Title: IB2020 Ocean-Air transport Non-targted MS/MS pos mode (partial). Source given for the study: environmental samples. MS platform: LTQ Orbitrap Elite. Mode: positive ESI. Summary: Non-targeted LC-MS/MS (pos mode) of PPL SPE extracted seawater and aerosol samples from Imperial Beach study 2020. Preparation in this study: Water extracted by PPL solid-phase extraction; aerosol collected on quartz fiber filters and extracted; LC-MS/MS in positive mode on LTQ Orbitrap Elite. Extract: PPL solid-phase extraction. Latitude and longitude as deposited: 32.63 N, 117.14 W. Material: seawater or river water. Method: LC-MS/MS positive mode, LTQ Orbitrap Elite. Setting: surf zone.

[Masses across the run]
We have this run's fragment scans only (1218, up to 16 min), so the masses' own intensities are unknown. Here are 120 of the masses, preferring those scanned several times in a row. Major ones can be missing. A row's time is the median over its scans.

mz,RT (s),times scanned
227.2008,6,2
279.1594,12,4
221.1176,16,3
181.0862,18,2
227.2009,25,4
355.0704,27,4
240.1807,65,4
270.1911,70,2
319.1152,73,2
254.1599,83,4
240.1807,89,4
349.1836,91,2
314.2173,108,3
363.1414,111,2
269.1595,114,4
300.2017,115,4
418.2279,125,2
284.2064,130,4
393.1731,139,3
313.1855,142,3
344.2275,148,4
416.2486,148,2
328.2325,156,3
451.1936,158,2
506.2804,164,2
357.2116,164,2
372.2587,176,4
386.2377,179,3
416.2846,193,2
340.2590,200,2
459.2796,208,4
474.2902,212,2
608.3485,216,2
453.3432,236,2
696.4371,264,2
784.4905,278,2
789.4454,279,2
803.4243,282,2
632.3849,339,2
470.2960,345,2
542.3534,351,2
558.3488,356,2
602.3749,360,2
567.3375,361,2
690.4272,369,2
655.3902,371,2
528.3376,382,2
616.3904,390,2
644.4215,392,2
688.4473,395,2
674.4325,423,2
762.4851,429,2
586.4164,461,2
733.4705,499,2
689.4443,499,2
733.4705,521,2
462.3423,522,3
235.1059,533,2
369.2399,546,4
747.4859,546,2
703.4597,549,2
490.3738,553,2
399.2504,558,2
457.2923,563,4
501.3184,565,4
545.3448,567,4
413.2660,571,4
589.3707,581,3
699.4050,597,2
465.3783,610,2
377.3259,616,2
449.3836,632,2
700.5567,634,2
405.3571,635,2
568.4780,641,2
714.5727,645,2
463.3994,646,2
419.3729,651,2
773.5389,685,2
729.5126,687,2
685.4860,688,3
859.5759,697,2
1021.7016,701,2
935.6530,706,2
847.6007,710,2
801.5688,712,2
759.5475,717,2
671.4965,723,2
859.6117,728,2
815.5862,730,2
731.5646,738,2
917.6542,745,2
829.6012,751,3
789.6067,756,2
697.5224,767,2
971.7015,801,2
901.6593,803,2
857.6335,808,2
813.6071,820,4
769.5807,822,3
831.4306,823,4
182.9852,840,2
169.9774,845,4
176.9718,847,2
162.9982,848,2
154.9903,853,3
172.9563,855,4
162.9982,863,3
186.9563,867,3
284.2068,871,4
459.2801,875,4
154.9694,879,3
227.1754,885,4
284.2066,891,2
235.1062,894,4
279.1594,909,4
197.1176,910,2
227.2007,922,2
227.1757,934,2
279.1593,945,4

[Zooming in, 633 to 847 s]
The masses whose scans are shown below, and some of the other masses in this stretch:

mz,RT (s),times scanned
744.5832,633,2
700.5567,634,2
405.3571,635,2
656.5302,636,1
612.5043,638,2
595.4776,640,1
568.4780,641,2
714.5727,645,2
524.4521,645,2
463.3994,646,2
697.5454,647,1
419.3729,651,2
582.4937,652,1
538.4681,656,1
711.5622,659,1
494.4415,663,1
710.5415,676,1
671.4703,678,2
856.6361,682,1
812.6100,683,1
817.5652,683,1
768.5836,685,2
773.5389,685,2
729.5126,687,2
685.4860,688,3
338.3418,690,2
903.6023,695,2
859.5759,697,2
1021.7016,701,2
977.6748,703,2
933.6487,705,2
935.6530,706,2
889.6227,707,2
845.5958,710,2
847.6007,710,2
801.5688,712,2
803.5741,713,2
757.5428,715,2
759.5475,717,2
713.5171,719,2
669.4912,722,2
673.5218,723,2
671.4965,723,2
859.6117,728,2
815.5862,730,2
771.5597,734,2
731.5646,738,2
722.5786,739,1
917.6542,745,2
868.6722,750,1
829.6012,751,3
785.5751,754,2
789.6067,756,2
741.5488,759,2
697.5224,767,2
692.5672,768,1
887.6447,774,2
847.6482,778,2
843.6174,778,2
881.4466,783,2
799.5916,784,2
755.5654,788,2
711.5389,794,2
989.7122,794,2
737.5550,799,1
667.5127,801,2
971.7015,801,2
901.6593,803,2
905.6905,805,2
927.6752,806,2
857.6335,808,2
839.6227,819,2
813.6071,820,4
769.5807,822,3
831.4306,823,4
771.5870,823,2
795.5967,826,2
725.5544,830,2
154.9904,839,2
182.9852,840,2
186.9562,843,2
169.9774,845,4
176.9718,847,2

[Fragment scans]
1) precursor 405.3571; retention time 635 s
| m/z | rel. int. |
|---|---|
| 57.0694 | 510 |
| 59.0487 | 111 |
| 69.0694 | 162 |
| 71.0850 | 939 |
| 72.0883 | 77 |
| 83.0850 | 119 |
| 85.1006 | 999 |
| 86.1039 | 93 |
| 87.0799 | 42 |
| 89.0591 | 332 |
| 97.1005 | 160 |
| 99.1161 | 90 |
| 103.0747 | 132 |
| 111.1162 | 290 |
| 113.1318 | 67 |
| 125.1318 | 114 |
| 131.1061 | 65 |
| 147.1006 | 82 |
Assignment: Likely formula C23H48O5 ([M+H]+, ion C23H49O5+).

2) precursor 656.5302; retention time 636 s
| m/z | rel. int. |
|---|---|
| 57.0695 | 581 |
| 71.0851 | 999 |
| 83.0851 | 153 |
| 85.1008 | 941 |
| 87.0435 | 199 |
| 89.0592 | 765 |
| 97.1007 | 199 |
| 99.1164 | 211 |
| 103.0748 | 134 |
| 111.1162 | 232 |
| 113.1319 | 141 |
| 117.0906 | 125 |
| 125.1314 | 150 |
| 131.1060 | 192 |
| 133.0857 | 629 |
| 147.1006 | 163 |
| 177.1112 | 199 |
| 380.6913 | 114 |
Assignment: Fragment formulas: 85.1008 C6H13+, 71.0851 C5H11+, 57.0695 C4H9+. Likely formula C34H70O10 ([M+NH4]+, ion C34H74NO10+).
Possible structures for C34H70O10 [M+NH4]+ (probability):
- CCCCCCCCCCCCOCC(C)OCC(C)OCC(C)OCC(C)OCCOCCOCCOCCOCCO (0.26)
- CCCCCCCCCCCCCOCC(C)OCC(C)OCC(C)OCCOCCOCCOCCOCCOCCO (0.06)
- something else (0.68)

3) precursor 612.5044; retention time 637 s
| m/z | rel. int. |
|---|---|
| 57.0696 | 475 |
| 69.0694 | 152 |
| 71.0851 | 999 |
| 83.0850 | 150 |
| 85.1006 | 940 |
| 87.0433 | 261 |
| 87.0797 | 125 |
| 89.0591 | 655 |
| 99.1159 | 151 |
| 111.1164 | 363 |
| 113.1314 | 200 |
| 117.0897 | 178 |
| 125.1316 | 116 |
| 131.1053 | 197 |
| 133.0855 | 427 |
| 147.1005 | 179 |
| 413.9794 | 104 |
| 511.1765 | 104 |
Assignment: Assigned ions: 113.1314 C8H17+, 111.1164 C8H15+, 87.0433 C4H7O2+, 85.1006 C6H13+, 71.0851 C5H11+, 57.0696 C4H9+. Likely formula C32H66O9 ([M+NH4]+, ion C32H70NO9+).
Possible structures for C32H66O9 [M+NH4]+ (probability):
- CCCCCCCCCCCCCOCC(C)OCC(C)OCC(C)OCCOCCOCCOCCOCCO (0.16)
- CCCCCCCCCCCCCOCCOCCOCCOCCOCCOCCOCCOCCOC(C)C (0.10)
- CCCCCCCCCCCCCCCCOCCOCCOCCOCCOCCOCCOCCOCCO (0.06)
- something else (0.68)

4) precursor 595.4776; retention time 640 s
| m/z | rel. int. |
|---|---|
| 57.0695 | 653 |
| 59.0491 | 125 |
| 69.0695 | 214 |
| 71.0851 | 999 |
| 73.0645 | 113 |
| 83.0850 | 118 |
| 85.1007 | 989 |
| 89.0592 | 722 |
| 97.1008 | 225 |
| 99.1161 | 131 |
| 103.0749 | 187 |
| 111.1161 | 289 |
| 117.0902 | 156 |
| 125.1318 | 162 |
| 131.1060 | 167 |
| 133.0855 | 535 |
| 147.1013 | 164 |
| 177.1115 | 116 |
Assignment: Appears at about the same time as scan 3, and together they fit one molecule, C32H66O9, as [M+NH4]+ there and [M+H]+ here. The ion is then C32H67O9+.
Possible structures for C32H66O9 [M+H]+ (probability):
- CCCCCCCCCCCCCCCCOCCOCCOCCOCCOCCOCCOCCOCCO (0.49)
- something else (0.51)

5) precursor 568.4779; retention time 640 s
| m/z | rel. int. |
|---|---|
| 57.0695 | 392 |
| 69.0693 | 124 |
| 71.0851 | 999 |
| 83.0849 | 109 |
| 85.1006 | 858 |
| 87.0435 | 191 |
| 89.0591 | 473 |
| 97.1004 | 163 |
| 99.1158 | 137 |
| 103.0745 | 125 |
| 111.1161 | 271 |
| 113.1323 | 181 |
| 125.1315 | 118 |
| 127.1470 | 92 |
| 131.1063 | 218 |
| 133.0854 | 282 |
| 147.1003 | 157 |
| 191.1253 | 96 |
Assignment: Peaks explained: 111.1161 C8H15+, 85.1006 C6H13+, 71.0851 C5H11+, 57.0695 C4H9+. Likely formula C30H62O8 ([M+NH4]+, ion C30H66NO8+).
Possible structures for C30H62O8 [M+NH4]+ (probability):
- CCCCCCCCCCCCCOCC(C)OCC(C)OCC(C)OCCOCCOCCOCCO (0.20)
- CCCCCCCCCCCCCOCCOCCOCCOCCOCCOCCOCCOC(C)C (0.05)
- something else (0.75)

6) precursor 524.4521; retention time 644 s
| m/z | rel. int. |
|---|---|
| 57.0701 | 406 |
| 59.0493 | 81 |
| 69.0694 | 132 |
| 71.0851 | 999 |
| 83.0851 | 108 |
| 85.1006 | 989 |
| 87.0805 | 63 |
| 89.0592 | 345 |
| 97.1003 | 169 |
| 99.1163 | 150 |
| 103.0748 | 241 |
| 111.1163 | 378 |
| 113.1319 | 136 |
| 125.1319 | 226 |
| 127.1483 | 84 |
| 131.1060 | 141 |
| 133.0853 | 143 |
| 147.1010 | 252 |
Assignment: Likely formula C28H58O7 ([M+NH4]+, ion C28H62NO7+).
Possible structures for C28H58O7 [M+NH4]+ (probability):
- CCCCCCCCCCCCCOCC(C)OCC(C)OCC(C)OCCOCCOCCO (0.21)
- something else (0.79)

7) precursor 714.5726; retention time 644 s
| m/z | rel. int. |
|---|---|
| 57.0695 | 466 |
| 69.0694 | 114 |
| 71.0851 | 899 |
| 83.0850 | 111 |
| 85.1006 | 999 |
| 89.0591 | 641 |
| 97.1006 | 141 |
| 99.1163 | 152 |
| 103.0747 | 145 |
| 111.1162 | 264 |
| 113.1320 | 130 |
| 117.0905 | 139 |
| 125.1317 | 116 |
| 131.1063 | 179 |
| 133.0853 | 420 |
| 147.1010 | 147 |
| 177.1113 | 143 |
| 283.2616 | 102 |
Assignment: Peaks explained: 85.1006 C6H13+, 71.0851 C5H11+. Likely formula C37H76O11 ([M+NH4]+, ion C37H80NO11+). Likely class: Organooxygen compounds.

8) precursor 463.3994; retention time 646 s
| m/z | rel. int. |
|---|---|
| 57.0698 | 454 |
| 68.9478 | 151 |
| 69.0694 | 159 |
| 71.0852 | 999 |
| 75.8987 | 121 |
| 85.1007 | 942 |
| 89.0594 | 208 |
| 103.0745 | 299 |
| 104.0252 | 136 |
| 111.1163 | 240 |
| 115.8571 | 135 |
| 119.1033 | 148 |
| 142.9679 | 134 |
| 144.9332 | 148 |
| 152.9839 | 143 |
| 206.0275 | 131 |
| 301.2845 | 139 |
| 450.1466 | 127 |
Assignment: Ion formula probably C26H55O6+. This ion alone may not settle the call.

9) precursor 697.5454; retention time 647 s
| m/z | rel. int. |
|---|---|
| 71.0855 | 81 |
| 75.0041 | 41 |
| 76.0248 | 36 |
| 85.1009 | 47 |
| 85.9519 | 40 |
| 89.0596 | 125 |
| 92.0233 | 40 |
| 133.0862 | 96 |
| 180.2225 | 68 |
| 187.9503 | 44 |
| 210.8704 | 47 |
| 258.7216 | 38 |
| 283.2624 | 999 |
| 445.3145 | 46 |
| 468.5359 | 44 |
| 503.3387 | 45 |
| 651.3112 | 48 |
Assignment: Elutes with scan 7, and the two masses fit one molecule, C37H76O11, as [M+NH4]+ there and [M+H]+ here. That would make the ion C37H77O11+.

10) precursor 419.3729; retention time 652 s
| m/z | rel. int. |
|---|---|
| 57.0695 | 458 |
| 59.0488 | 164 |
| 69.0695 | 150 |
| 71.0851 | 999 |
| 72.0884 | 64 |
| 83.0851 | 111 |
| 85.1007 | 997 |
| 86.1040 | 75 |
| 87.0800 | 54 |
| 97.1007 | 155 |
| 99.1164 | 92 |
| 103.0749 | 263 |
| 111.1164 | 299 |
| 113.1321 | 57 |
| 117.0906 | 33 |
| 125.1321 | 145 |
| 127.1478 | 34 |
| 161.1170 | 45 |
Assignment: Fragment formulas: 85.1007 C6H13+, 71.0851 C5H11+. Likely formula C24H50O5 ([M+H]+, ion C24H51O5+).
Possible structures for C24H50O5 [M+H]+ (probability):
- CCCCCCCCCCCCOCC(C)OCC(C)OCC(C)OCC(C)O (0.09)
- CCCCCCCCCCCCCOCC(C)OCC(C)OCC(C)OCCO (in silico) (0.03)
- something else (0.88)

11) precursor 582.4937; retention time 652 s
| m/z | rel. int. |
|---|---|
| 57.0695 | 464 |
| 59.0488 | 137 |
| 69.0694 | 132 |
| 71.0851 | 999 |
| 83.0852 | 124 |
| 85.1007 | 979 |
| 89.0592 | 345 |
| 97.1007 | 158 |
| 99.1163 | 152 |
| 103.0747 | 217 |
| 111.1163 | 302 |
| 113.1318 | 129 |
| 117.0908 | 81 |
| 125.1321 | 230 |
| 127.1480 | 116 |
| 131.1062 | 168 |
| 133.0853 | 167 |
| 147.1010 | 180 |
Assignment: Likely formula C31H64O8 ([M+NH4]+, ion C31H68NO8+).
Possible structures for C31H64O8 [M+NH4]+ (probability):
- CCCCCCCCCCCCCOCC(C)OCC(C)OCC(C)OCC(C)OCCOCCOCCO (0.11)
- CCCCCCCCCCCCCOCCOCC(C)OCC(C)OCC(C)OCC(C)OCCOCCO (in silico) (0.09)
- something else (0.80)

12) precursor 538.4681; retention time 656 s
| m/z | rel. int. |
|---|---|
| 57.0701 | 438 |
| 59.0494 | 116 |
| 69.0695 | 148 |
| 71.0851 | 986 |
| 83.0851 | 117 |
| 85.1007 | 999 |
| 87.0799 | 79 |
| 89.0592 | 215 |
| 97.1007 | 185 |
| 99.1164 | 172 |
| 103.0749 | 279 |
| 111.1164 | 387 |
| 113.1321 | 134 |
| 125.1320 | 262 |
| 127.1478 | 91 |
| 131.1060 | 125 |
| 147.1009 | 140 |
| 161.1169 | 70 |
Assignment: Likely formula C29H60O7 ([M+NH4]+, ion C29H64NO7+). Likely class: Organooxygen compounds.
Possible structures for C29H60O7 [M+NH4]+ (probability):
- CCCCCCCCCCCCCOCC(C)OCC(C)OCC(C)OCC(C)OCCOCCO (0.25)
- CCCCCCCCCCCCCCOCC(C)OCC(C)OCC(C)OCCOCCOCCO (0.04)
- CCCCCCCCCCCCCCCOCC(C)OCC(C)OCCOCCOCCOCCO (0.03)
- something else (0.68)

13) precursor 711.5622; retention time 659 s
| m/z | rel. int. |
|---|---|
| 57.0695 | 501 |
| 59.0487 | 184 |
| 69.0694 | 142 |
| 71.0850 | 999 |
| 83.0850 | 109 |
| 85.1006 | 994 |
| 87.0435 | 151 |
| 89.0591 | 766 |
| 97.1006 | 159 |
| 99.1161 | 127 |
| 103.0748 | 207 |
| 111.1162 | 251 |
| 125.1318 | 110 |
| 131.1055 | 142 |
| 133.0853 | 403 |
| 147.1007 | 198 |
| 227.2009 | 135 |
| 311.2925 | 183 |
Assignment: Fragments: 147.1007 C7H15O3+, 111.1162 C8H15+, 103.0748 C5H11O2+, 85.1006 C6H13+, 71.0850 C5H11+, 57.0695 C4H9+. Likely formula C38H78O11 ([M+H]+, ion C38H79O11+). Likely class: Organooxygen compounds.
Possible structures for C38H78O11 [M+H]+ (probability):
- CCCCCCCCCCCCCCCCCCOCCOCCOCCOCCOCCOCCOCCOCCOCCOCCO (0.11)
- CCCCCCCCCCCCCCOCC(C)OCC(C)OCC(C)OCC(C)OCCOCCOCCOCCOCCOCCO (0.10)
- CCCCCCCCCCCCCCCOCC(C)OCC(C)OCC(C)OCCOCCOCCOCCOCCOCCOCCO (0.04)
- something else (0.75)

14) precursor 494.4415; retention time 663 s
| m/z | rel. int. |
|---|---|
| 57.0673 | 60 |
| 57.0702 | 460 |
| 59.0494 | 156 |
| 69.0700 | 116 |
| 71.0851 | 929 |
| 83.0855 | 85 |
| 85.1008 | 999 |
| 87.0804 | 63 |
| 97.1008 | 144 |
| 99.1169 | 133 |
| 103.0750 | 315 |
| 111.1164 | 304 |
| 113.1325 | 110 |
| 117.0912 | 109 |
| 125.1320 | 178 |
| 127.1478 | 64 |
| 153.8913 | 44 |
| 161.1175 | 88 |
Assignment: Likely formula C27H56O6 ([M+NH4]+, ion C27H60NO6+). Likely class: Organooxygen compounds.

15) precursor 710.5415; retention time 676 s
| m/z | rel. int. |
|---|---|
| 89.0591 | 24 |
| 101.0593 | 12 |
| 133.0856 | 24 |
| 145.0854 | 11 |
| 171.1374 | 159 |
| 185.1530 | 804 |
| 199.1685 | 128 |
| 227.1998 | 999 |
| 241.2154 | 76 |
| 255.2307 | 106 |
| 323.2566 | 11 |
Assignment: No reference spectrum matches. Ranked ion formulas (unconfirmed): C37H76NO11+ 0.67. Top candidate: [M+NH4]+ of C37H72O11. Under C37H76NO11+: fragments: 227.1998 C14H27O2+, 185.1530 C11H21O2+.

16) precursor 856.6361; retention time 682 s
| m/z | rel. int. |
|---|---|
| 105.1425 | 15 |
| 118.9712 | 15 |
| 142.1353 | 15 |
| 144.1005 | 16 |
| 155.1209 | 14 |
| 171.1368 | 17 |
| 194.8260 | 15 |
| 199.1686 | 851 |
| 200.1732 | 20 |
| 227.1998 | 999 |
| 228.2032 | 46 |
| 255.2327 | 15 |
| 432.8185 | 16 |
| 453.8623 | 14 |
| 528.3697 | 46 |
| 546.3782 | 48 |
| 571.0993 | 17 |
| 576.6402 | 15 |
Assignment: [M+NH4]+ of C44H86O14; probably CCCCCCCCCCCC(=O)OCCOCCOCCOCCOCCOCCOCCOCCOCCOCCOCCOC(=O)CCCCCCCCC or a near isomer.

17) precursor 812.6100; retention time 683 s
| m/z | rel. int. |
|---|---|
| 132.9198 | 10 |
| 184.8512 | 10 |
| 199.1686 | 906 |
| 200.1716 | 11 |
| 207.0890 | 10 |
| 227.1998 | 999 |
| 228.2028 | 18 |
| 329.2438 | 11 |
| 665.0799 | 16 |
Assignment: Peaks explained: 227.1998 C14H27O2+, 199.1686 C12H23O2+. [M+NH4]+ of C42H82O13; probably CCCCCCCCCCCC(=O)OCCOCCOCCOCCOCCOCCOCCOCCOCCOCCOC(=O)CCCCCCCCC or a near isomer.

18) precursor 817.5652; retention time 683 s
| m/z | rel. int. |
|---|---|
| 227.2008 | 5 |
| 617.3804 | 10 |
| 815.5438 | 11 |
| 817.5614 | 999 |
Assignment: Elutes with scan 17, and the two masses fit one molecule, C42H82O13, as [M+NH4]+ there and [M+Na]+ here. That would make the ion C42H82NaO13+.

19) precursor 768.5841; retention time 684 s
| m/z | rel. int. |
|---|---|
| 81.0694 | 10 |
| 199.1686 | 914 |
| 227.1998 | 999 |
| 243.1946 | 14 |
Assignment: [M+NH4]+ of C40H78O12; probably CCCCCCCCCCCC(=O)OCCOCCOCCOCCOCCOCCOCCOCCOCCOC(=O)CCCCCCCCC or a near isomer.

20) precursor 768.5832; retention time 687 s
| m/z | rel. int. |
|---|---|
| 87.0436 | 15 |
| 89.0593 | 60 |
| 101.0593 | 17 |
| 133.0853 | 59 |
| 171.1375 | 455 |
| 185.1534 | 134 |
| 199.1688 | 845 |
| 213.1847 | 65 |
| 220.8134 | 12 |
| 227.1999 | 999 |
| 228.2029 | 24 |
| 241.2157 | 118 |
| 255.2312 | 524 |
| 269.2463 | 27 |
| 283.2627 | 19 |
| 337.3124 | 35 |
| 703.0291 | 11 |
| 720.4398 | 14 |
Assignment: Likely formula C40H78O12 ([M+NH4]+, ion C40H82NO12+).
Possible structures for C40H78O12 [M+NH4]+ (probability):
- CCCCCCCCCCCC(=O)OCCOCCOCCOCCOCCOCCOCCOCCOCCOC(=O)CCCCCCCCC (0.44)
- CCCCCCCCCCCCCC(=O)OCCOCCOCCOCCOCCOCCOCCOCCOCCOC(=O)CCCCCCC (in silico) (0.08)
- something else (0.48)

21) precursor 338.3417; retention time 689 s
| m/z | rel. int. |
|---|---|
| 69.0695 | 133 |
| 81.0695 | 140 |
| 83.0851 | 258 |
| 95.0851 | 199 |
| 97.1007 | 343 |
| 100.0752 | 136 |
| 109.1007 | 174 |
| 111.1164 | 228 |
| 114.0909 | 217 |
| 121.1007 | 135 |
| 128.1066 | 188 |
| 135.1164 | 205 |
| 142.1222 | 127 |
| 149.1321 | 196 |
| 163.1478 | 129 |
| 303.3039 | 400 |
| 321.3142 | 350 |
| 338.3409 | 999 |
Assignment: Lipid FA 22:1 amide (C22H43NO, [M+H]+), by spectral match.

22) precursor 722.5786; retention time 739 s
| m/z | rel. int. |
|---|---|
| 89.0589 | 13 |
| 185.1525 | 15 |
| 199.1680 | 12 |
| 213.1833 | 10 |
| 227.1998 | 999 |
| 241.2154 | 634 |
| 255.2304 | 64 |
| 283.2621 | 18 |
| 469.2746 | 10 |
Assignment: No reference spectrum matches. Ranked ion formulas (unconfirmed): C39H80NO10+ 0.60. Under C39H80NO10+: fragments: 241.2154 C15H29O2+, 227.1998 C14H27O2+.

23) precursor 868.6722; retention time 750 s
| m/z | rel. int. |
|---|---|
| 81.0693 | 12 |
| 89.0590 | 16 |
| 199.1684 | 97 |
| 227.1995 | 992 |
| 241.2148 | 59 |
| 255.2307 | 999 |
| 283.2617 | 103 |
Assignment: Likely formula C46H90O13 ([M+NH4]+, ion C46H94NO13+).
Possible structures for C46H90O13 [M+NH4]+ (probability):
- CCCCCCCCCCCCCC(=O)OCCOCCOCCOCCOCCOCCOCCOCCOCCOCCOC(=O)CCCCCCCCCCC (in silico) (0.22)
- something else (0.78)

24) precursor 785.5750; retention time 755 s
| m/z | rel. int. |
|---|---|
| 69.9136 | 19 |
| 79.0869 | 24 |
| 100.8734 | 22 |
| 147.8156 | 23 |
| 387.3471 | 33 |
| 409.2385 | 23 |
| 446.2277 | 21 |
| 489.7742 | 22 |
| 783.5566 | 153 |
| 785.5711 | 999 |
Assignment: Ion formula probably C42H82NaO11+. This ion alone may not settle the call.

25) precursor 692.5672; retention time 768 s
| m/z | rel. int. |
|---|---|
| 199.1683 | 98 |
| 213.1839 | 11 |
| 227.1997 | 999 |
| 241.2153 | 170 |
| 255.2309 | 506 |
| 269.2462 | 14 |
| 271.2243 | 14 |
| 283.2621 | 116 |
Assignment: Likely formula C38H74O9 ([M+NH4]+, ion C38H78NO9+).
Possible structures for C38H74O9 [M+NH4]+ (probability):
- CCCCCCCCCCCCCC(=O)OCCOCCOCCOCCOCCOCCOC(=O)CCCCCCCCCCC (in silico) (0.22)
- something else (0.78)

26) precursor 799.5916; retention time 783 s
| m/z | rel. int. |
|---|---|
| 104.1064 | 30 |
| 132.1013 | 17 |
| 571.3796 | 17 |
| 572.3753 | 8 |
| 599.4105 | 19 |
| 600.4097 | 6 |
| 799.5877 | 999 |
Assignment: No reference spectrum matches. No formula scored well. By mass alone: 132.1013 C6H14NO2+, 104.1064 C5H14NO+.

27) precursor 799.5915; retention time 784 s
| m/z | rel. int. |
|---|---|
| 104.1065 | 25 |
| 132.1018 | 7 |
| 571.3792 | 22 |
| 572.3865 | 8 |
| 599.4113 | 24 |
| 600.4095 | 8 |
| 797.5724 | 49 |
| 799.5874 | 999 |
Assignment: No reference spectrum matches. No formula scored well. By mass alone: 132.1018 C6H14NO2+, 104.1065 C5H14NO+.

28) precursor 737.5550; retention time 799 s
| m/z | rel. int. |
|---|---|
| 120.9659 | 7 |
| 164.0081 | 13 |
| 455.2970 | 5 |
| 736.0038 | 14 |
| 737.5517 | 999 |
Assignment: Ion formula probably C40H79N2NaO6P+.

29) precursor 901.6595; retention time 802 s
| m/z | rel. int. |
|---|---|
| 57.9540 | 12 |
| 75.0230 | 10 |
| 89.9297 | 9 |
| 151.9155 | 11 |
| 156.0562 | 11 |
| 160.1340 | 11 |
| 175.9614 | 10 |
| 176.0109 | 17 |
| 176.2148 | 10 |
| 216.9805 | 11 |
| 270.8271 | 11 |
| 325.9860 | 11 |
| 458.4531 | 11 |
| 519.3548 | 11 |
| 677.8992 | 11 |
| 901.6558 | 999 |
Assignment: Ion formula probably C48H94NaO13+. This ion alone may not settle the call.

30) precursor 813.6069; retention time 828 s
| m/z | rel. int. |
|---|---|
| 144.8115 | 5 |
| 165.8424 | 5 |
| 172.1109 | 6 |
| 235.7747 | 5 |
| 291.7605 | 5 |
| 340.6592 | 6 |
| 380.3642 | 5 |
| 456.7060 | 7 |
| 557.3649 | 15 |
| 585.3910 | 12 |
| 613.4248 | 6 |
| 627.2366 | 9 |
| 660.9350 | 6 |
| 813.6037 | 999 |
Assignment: Ion formula probably C44H86NaO11+. This ion alone may not settle the call.

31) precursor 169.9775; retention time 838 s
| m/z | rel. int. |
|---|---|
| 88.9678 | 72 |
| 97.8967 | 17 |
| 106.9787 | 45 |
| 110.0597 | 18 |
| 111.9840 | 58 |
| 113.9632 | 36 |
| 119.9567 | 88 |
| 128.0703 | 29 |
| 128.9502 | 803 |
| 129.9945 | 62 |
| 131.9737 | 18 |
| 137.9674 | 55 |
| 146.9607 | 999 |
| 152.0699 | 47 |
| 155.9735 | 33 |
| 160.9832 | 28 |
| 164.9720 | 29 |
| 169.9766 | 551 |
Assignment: Likely inorganic or metal-containing ion.

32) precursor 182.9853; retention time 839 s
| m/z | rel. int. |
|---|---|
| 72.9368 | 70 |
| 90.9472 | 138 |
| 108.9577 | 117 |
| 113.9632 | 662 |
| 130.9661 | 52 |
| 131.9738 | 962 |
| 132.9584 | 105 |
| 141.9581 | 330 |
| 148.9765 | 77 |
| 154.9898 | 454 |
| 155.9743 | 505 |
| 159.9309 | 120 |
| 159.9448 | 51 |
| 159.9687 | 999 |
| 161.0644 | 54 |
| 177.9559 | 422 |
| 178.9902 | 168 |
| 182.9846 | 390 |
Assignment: Likely inorganic or metal-containing ion.

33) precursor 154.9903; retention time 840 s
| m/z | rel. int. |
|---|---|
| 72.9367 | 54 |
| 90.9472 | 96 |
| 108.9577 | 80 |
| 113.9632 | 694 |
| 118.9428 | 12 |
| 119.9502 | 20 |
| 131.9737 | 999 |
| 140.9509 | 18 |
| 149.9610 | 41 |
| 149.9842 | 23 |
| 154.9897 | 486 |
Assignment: Likely inorganic or metal-containing ion.

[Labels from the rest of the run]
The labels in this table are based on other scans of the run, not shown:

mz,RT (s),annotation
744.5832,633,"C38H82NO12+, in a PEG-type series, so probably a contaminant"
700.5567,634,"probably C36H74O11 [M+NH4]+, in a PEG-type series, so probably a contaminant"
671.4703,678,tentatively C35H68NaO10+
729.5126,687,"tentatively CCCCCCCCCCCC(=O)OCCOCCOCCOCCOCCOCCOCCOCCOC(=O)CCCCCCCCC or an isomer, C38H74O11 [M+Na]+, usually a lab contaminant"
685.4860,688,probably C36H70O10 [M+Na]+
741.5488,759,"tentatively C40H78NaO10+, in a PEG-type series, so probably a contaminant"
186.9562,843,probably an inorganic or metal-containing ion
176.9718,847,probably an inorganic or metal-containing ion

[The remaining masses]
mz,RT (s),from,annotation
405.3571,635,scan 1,probably C23H48O5 [M+H]+
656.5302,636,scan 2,"probably C34H70O10 [M+NH4]+, in a PEG-type series, so probably a contaminant"
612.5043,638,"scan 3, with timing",probably [M+NH4]+ of the molecule that gives 595.4776 (C32H66O9)
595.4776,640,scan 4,probably C32H66O9 [M+H]+
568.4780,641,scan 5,"probably C30H62O8 [M+NH4]+, in a PEG-type series, so probably a contaminant"
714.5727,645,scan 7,"probably C37H76O11 [M+NH4]+, in a PEG-type series, so probably a contaminant"
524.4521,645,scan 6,"probably C28H58O7 [M+NH4]+, in a PEG-type series, so probably a contaminant"
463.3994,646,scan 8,tentatively C26H55O6+
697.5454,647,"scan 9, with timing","probably [M+H]+ of the molecule that gives 714.5727 (C37H76O11), in a PEG-type series, so probably a contaminant"
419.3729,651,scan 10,probably C24H50O5 [M+H]+
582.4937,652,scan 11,"probably C31H64O8 [M+NH4]+, in a PEG-type series, so probably a contaminant"
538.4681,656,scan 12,"probably C29H60O7 [M+NH4]+, in a PEG-type series, so probably a contaminant"
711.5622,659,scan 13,probably C38H78O11 [M+H]+
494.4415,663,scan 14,"probably C27H56O6 [M+NH4]+, in a PEG-type series, so probably a contaminant"
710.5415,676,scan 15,unlabelled
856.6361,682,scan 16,"likely CCCCCCCCCCCC(=O)OCCOCCOCCOCCOCCOCCOCCOCCOCCOCCOCCOC(=O)CCCCCCCCC or an isomer, C44H86O14 [M+NH4]+, usually a lab contaminant"
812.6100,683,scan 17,"likely CCCCCCCCCCCC(=O)OCCOCCOCCOCCOCCOCCOCCOCCOCCOCCOC(=O)CCCCCCCCC or an isomer, C42H82O13 [M+NH4]+, usually a lab contaminant"
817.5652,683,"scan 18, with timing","probably [M+Na]+ of the molecule that gives 812.6100 (C42H82O13), usually a lab contaminant"
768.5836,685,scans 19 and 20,"likely CCCCCCCCCCCC(=O)OCCOCCOCCOCCOCCOCCOCCOCCOCCOC(=O)CCCCCCCCC or an isomer, C40H78O12 [M+NH4]+, usually a lab contaminant"
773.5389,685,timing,"probably [M+Na]+ of the molecule that gives 768.5836 (C40H78O12), usually a lab contaminant"
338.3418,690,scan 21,"putatively FA 22:1 amide, C22H43NO [M+H]+, usually a lab contaminant"
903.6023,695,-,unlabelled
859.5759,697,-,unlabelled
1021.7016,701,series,"likely a PEG-type polymer or detergent, in a series with steps of C2H4O"
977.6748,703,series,"likely a PEG-type polymer or detergent, in a series with steps of C2H4O"
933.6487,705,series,"likely a PEG-type polymer or detergent, in a series with steps of C2H4O"
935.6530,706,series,"likely a PEG-type polymer or detergent, in a series with steps of C2H4O"
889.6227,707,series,"likely a PEG-type polymer or detergent, in a series with steps of C2H4O"
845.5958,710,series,"likely a PEG-type polymer or detergent, in a series with steps of C2H4O"
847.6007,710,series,"likely a PEG-type polymer or detergent, in a series with steps of C2H4O"
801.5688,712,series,"likely a PEG-type polymer or detergent, in a series with steps of C2H4O"
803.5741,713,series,"likely a PEG-type polymer or detergent, in a series with steps of C2H4O"
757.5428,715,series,"likely a PEG-type polymer or detergent, in a series with steps of C2H4O"
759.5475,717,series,"likely a PEG-type polymer or detergent, in a series with steps of C2H4O"
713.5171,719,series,"likely a PEG-type polymer or detergent, in a series with steps of C2H4O"
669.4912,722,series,"likely a PEG-type polymer or detergent, in a series with steps of C2H4O"
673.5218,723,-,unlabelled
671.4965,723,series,"likely a PEG-type polymer or detergent, in a series with steps of C2H4O"
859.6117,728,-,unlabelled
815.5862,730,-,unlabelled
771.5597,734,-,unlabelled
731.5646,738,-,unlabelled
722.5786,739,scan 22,unlabelled
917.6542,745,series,"likely a PEG-type polymer or detergent, in a series with steps of C2H4O"
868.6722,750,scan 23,probably C46H90O13 [M+NH4]+
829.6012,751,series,"likely a PEG-type polymer or detergent, in a series with steps of C2H4O"
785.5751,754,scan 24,"tentatively C42H82NaO11+, in a PEG-type series, so probably a contaminant"
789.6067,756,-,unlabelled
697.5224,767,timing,probably [M+Na]+ of the molecule that gives 692.5672 (C38H74O9)
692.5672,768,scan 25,probably C38H74O9 [M+NH4]+
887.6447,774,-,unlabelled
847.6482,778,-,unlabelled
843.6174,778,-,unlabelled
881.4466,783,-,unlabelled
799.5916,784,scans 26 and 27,unlabelled
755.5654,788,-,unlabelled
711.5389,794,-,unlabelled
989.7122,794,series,"likely a PEG-type polymer or detergent, in a series with steps of C2H4O"
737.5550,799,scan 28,tentatively C40H79N2NaO6P+
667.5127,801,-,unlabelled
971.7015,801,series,"likely a PEG-type polymer or detergent, in a series with steps of C2H4O"
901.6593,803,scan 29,"tentatively C48H94NaO13+, in a PEG-type series, so probably a contaminant"
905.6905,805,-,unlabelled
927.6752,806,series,"likely a PEG-type polymer or detergent, in a series with steps of C2H4O"
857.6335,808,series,"likely a PEG-type polymer or detergent, in a series with steps of C2H4O"
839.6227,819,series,"likely a PEG-type polymer or detergent, in a series with steps of C2H4O"
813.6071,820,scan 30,"tentatively C44H86NaO11+, in a PEG-type series, so probably a contaminant"
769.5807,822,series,"likely a PEG-type polymer or detergent, in a series with steps of C2H4O"
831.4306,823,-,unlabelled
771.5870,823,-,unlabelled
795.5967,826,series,"likely a PEG-type polymer or detergent, in a series with steps of C2H4O"
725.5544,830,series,"likely a PEG-type polymer or detergent, in a series with steps of C2H4O"
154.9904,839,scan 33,probably an inorganic or metal-containing ion
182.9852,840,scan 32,probably an inorganic or metal-containing ion
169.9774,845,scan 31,probably an inorganic or metal-containing ion

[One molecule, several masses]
- At 640 s, 2 masses probably come from one molecule, C32H66O9: 595.4776 [M+H]+ and 612.5043 [M+NH4]+.
- At 645 s, 2 masses probably come from one molecule, C37H76O11, in a PEG-type series, so probably a contaminant: 714.5727 [M+NH4]+ and 697.5454 [M+H]+.
- At 683 s, 2 masses probably come from one molecule, likely CCCCCCCCCCCC(=O)OCCOCCOCCOCCOCCOCCOCCOCCOCCOCCOC(=O)CCCCCCCCC or an isomer (C42H82O13), usually a lab contaminant: 812.6100 [M+NH4]+ and 817.5652 [M+Na]+.
- At 685 s, 2 masses probably come from one molecule, likely CCCCCCCCCCCC(=O)OCCOCCOCCOCCOCCOCCOCCOCCOCCOC(=O)CCCCCCCCC or an isomer (C40H78O12), usually a lab contaminant: 768.5836 [M+NH4]+ and 773.5389 [M+Na]+.
- At 768 s, 2 masses probably come from one molecule, C38H74O9: 692.5672 [M+NH4]+ and 697.5224 [M+Na]+.